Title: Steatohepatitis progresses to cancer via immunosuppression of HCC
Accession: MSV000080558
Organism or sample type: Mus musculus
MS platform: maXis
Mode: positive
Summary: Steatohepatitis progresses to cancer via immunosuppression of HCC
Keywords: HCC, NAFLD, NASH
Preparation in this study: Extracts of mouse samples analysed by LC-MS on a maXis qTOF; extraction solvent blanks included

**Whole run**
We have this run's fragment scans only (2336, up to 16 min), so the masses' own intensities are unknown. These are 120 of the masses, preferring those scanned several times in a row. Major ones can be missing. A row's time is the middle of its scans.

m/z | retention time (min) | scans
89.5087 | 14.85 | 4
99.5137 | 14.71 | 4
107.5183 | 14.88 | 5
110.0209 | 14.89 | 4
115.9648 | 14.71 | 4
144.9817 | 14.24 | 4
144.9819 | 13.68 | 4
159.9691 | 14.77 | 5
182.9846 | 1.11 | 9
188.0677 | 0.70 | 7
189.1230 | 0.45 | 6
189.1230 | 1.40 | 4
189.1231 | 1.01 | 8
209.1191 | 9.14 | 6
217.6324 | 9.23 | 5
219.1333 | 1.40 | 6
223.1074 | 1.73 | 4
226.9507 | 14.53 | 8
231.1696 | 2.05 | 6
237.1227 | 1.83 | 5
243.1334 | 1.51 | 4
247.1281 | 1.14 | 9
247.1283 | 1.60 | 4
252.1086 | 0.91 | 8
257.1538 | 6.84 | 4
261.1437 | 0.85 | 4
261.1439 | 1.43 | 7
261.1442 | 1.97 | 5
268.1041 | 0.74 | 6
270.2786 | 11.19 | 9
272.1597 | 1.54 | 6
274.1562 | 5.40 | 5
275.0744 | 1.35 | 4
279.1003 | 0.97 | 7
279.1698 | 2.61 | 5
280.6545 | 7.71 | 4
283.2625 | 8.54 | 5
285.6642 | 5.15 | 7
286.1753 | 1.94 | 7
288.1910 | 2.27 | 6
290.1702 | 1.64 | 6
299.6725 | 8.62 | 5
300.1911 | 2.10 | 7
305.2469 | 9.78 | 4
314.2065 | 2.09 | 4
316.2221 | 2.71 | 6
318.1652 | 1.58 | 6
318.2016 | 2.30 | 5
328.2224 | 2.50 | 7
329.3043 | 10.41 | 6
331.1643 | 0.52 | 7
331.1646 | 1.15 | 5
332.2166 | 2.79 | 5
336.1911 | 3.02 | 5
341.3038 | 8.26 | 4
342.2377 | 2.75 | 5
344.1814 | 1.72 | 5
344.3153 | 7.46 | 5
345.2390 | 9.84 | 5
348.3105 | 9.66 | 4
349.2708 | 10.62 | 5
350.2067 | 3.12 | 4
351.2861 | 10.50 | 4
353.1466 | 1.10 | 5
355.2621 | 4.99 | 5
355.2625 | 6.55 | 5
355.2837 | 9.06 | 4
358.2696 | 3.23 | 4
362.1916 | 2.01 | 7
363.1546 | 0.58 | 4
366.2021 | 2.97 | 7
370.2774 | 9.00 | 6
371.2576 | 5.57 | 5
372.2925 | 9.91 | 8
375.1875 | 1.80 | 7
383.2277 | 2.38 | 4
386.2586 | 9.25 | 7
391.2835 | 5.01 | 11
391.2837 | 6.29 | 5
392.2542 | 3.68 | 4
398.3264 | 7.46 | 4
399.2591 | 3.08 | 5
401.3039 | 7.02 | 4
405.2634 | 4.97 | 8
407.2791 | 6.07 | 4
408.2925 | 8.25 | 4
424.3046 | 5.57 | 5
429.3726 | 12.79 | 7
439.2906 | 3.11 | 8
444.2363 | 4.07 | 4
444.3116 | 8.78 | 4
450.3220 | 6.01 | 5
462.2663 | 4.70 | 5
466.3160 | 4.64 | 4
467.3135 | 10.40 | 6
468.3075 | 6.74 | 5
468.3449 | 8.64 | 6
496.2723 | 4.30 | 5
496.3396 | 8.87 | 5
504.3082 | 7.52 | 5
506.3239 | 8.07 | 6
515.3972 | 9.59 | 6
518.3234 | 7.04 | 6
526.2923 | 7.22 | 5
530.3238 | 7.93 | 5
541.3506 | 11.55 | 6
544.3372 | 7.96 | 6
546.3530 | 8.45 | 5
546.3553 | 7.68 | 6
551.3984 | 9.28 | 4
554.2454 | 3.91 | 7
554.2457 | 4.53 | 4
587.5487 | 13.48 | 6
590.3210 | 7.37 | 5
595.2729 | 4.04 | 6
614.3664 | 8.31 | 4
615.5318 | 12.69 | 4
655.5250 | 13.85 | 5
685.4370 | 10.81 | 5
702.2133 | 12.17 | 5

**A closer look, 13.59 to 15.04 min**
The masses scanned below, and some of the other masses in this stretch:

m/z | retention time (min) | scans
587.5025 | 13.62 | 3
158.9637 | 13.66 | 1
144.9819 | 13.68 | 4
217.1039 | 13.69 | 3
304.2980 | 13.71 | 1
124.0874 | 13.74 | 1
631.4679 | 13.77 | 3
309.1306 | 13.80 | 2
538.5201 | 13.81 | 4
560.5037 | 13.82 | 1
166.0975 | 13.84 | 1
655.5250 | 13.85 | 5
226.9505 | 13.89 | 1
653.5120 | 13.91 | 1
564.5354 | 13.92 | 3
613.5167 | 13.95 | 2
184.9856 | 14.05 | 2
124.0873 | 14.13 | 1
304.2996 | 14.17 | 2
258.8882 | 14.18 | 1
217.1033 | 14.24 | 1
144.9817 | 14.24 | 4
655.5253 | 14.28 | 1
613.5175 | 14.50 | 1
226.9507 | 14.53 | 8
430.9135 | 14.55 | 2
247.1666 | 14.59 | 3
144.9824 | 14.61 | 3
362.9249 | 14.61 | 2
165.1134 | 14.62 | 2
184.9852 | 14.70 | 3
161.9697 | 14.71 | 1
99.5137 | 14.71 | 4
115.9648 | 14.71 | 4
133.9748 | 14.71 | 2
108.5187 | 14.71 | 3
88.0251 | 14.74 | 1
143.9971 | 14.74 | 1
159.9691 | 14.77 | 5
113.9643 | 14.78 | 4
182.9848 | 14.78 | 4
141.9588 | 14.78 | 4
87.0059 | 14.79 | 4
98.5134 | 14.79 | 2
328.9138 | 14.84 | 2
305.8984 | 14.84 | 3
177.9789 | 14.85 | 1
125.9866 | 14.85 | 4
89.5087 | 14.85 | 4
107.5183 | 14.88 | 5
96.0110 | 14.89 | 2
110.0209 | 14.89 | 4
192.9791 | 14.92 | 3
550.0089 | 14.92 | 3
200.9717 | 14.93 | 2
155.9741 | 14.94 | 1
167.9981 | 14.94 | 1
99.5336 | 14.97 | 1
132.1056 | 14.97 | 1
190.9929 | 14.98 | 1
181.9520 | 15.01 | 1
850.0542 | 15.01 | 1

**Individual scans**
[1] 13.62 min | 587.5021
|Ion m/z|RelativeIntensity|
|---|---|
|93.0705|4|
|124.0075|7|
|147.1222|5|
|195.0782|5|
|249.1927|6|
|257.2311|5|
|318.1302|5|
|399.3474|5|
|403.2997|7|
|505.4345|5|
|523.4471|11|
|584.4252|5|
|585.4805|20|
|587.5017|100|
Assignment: Best ion formula, uncertain: C38H67O4+.

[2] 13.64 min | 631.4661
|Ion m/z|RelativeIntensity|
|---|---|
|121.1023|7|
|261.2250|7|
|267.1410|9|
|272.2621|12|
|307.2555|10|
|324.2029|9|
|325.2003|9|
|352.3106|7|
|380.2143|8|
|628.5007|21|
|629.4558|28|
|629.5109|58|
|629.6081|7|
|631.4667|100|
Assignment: Best ion formula, uncertain: C40H64NaO4+. This ion alone may not settle the call.

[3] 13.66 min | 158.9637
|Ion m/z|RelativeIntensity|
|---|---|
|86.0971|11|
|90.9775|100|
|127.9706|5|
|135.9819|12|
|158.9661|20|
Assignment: Likely salt cluster ion.

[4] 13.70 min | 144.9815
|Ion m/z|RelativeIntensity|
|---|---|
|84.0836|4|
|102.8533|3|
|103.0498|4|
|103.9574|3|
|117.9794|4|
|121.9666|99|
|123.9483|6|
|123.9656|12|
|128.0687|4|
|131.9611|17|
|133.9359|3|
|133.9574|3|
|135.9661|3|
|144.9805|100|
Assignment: Likely inorganic or metal-containing ion.

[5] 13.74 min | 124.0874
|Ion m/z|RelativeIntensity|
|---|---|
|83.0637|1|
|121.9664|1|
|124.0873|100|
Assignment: Best ion formula, uncertain: C6H10N3+. This scan alone may not settle the call.

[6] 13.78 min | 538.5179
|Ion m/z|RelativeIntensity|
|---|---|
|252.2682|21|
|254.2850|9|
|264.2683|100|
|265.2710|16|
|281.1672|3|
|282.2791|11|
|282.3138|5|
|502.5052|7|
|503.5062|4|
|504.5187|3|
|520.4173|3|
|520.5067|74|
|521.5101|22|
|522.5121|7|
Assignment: [M+H]+ of Cer 18:1;O2/16:0, C34H67NO3 (rule-based lipid annotation).
Peak formulas, by exact mass:
252.2682: C17H34N+
254.2850: C17H36N+
264.2683: C18H34N+
282.2791: C18H36NO+
520.5067: C34H66NO2+

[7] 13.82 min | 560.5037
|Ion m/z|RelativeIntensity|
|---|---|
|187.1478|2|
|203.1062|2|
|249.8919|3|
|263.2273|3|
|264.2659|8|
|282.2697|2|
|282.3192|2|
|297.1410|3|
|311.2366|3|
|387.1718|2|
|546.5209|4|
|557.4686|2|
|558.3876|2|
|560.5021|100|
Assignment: Appears at about the same time as scan 6, and together they fit one molecule, C34H67NO3, as [M+H]+ there and [M+Na]+ here. From this scan alone: Composition C36H66NO3+; not identified further. This scan alone may not settle the call.

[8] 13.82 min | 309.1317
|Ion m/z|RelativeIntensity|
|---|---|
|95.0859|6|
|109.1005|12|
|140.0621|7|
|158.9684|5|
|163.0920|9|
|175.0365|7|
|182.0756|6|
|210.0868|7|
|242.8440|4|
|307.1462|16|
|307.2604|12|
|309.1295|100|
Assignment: Low-mass fragments fit 109.1005 C8H13+, 95.0859 C7H11+.

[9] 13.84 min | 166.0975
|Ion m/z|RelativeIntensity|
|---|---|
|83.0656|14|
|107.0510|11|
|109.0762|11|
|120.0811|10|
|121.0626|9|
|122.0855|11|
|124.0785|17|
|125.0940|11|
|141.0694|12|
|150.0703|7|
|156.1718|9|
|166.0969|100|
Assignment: Composition C8H12N3O+; not identified further. This scan alone may not settle the call.

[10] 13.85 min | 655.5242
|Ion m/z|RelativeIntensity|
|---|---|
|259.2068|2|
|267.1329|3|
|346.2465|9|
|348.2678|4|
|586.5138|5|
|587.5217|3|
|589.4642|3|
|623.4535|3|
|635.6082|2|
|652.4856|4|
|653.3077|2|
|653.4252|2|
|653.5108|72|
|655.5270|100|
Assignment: Likely inorganic or metal-containing ion.

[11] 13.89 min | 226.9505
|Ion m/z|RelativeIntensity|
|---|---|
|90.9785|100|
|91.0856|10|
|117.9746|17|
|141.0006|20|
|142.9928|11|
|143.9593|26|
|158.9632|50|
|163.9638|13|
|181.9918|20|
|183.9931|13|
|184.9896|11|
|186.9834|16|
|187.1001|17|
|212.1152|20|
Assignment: Likely salt cluster ion. This scan alone may not settle the call.

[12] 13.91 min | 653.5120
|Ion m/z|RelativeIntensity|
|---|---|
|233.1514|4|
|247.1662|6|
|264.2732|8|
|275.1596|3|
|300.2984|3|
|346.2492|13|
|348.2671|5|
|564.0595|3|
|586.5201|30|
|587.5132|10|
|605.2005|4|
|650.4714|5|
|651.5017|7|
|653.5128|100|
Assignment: Best ion formula, uncertain: C40H70NaO5+. This ion alone may not settle the call.

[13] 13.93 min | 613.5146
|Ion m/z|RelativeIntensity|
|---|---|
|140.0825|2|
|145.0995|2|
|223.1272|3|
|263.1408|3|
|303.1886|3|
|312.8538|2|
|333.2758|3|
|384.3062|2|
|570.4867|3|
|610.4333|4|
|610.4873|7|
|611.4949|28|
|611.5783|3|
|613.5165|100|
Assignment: Best ion formula, uncertain: C40H69O4+. This scan alone may not settle the call.

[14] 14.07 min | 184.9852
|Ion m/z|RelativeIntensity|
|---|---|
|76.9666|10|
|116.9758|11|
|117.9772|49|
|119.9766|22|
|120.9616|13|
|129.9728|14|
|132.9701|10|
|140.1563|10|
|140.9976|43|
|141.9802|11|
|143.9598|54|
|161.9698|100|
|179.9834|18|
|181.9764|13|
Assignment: Likely inorganic or metal-containing ion.

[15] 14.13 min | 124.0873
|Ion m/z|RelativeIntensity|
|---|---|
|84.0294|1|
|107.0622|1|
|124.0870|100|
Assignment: Best ion formula, uncertain: C6H10N3+. This scan alone may not settle the call.

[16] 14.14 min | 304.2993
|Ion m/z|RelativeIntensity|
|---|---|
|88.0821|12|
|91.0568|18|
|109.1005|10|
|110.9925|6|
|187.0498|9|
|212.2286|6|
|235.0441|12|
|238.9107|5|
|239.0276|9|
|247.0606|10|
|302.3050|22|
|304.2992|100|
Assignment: Best ion formula, uncertain: C21H38N+. This scan alone may not settle the call.

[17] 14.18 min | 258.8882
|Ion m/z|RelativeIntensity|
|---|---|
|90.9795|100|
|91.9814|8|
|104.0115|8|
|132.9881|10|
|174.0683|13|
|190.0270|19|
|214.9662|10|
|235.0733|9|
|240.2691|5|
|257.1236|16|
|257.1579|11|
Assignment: Likely salt cluster ion: CH5O4Cl2Na3K+. This scan alone may not settle the call.

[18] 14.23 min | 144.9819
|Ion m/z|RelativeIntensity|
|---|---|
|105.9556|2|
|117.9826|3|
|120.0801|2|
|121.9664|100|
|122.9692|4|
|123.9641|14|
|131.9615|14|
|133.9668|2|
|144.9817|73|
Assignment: Likely inorganic or metal-containing ion.

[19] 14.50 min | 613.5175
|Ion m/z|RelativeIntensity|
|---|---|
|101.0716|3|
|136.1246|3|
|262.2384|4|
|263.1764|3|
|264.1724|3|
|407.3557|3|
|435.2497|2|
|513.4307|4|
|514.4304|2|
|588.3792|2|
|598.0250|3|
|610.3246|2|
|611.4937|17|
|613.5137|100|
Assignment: Low-mass fragments fit 101.0716 C4H9N2O+.

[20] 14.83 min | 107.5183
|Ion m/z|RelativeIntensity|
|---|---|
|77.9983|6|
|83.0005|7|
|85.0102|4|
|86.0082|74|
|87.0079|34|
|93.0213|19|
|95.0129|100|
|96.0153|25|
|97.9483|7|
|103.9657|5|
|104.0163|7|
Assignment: Unknown.

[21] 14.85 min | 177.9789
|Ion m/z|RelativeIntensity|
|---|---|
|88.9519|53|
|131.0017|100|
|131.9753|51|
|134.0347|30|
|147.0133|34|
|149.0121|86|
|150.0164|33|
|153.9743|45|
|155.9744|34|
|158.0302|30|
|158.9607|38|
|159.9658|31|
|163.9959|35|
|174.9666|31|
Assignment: Likely inorganic or metal-containing ion.

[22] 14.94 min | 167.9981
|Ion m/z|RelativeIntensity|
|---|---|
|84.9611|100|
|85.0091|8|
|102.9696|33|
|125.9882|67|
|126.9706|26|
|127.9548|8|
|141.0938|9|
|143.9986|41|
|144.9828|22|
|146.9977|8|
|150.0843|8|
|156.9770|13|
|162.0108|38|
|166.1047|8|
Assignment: Likely inorganic or metal-containing ion.

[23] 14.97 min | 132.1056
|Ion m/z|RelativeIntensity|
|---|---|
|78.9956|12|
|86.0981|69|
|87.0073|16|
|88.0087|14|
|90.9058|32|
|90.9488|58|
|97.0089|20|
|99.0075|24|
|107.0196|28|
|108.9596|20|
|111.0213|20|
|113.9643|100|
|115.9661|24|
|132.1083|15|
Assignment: No confident match or formula.

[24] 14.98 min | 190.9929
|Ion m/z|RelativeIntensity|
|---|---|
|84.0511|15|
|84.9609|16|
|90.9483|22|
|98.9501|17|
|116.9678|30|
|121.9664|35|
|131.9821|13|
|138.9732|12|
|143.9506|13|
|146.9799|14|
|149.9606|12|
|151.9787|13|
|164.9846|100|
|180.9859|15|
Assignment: Likely inorganic or metal-containing ion.

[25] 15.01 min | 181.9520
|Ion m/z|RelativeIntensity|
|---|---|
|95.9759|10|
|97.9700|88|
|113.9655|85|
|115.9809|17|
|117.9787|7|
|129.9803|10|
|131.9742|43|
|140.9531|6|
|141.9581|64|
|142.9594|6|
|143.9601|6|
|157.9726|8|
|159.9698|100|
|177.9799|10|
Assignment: Likely inorganic or metal-containing ion.

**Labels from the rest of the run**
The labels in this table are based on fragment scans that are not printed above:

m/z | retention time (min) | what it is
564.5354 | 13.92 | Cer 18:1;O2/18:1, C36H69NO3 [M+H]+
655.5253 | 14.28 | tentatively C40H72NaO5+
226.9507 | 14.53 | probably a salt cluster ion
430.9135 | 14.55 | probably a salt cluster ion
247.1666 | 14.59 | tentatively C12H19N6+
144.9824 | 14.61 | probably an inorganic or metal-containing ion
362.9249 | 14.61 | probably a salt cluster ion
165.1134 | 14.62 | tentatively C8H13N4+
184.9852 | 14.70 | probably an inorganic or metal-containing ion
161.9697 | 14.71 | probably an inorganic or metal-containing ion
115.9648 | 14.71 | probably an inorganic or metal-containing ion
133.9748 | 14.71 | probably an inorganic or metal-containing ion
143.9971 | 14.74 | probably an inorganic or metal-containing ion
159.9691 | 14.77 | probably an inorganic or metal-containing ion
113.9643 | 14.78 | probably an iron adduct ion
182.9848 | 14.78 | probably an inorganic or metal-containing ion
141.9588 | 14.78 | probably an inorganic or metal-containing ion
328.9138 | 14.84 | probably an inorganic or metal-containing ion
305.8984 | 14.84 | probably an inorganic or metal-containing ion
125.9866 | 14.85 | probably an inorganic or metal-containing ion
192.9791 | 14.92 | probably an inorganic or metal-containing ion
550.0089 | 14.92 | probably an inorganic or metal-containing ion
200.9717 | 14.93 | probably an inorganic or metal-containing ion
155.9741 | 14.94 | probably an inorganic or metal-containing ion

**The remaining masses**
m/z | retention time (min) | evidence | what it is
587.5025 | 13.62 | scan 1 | tentatively C38H67O4+
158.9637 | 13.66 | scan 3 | probably a salt cluster ion
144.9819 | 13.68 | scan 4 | probably an inorganic or metal-containing ion
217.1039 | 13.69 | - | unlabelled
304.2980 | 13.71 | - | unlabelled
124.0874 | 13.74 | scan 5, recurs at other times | tentatively C6H10N3+ (perhaps background, or a peak's tail)
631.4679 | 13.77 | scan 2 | tentatively C40H64NaO4+
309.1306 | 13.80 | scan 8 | unlabelled
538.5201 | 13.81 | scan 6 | Cer 18:1;O2/16:0, C34H67NO3 [M+H]+
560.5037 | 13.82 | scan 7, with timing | probably C36H66NO3+, though it may just be [M+Na]+ of the molecule that gives 538.5201 (Cer 18:1;O2/16:0)
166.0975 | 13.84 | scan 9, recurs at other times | probably C8H12N3O+ (perhaps background, or a peak's tail)
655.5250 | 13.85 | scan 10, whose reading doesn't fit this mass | unlabelled
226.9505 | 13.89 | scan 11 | probably a salt cluster ion
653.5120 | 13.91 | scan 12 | tentatively C40H70NaO5+
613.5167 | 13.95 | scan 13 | tentatively C40H69O4+
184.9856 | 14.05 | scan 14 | probably an inorganic or metal-containing ion
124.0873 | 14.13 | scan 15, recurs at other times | tentatively C6H10N3+ (perhaps background, or a peak's tail)
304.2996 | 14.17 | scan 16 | tentatively C21H38N+
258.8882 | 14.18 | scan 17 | probably a salt cluster ion
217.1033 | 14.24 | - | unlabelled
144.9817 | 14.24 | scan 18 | probably an inorganic or metal-containing ion
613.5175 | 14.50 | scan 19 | unlabelled
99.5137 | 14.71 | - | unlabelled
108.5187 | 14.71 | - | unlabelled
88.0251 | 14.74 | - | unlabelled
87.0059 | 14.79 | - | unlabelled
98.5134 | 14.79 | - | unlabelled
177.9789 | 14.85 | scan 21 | probably an inorganic or metal-containing ion
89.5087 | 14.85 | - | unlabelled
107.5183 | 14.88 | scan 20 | unlabelled
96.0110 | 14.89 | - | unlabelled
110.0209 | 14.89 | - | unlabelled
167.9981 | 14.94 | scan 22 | probably an inorganic or metal-containing ion
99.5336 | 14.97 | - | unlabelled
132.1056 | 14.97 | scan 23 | unlabelled
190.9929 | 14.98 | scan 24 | probably an inorganic or metal-containing ion
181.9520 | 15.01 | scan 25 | probably an inorganic or metal-containing ion
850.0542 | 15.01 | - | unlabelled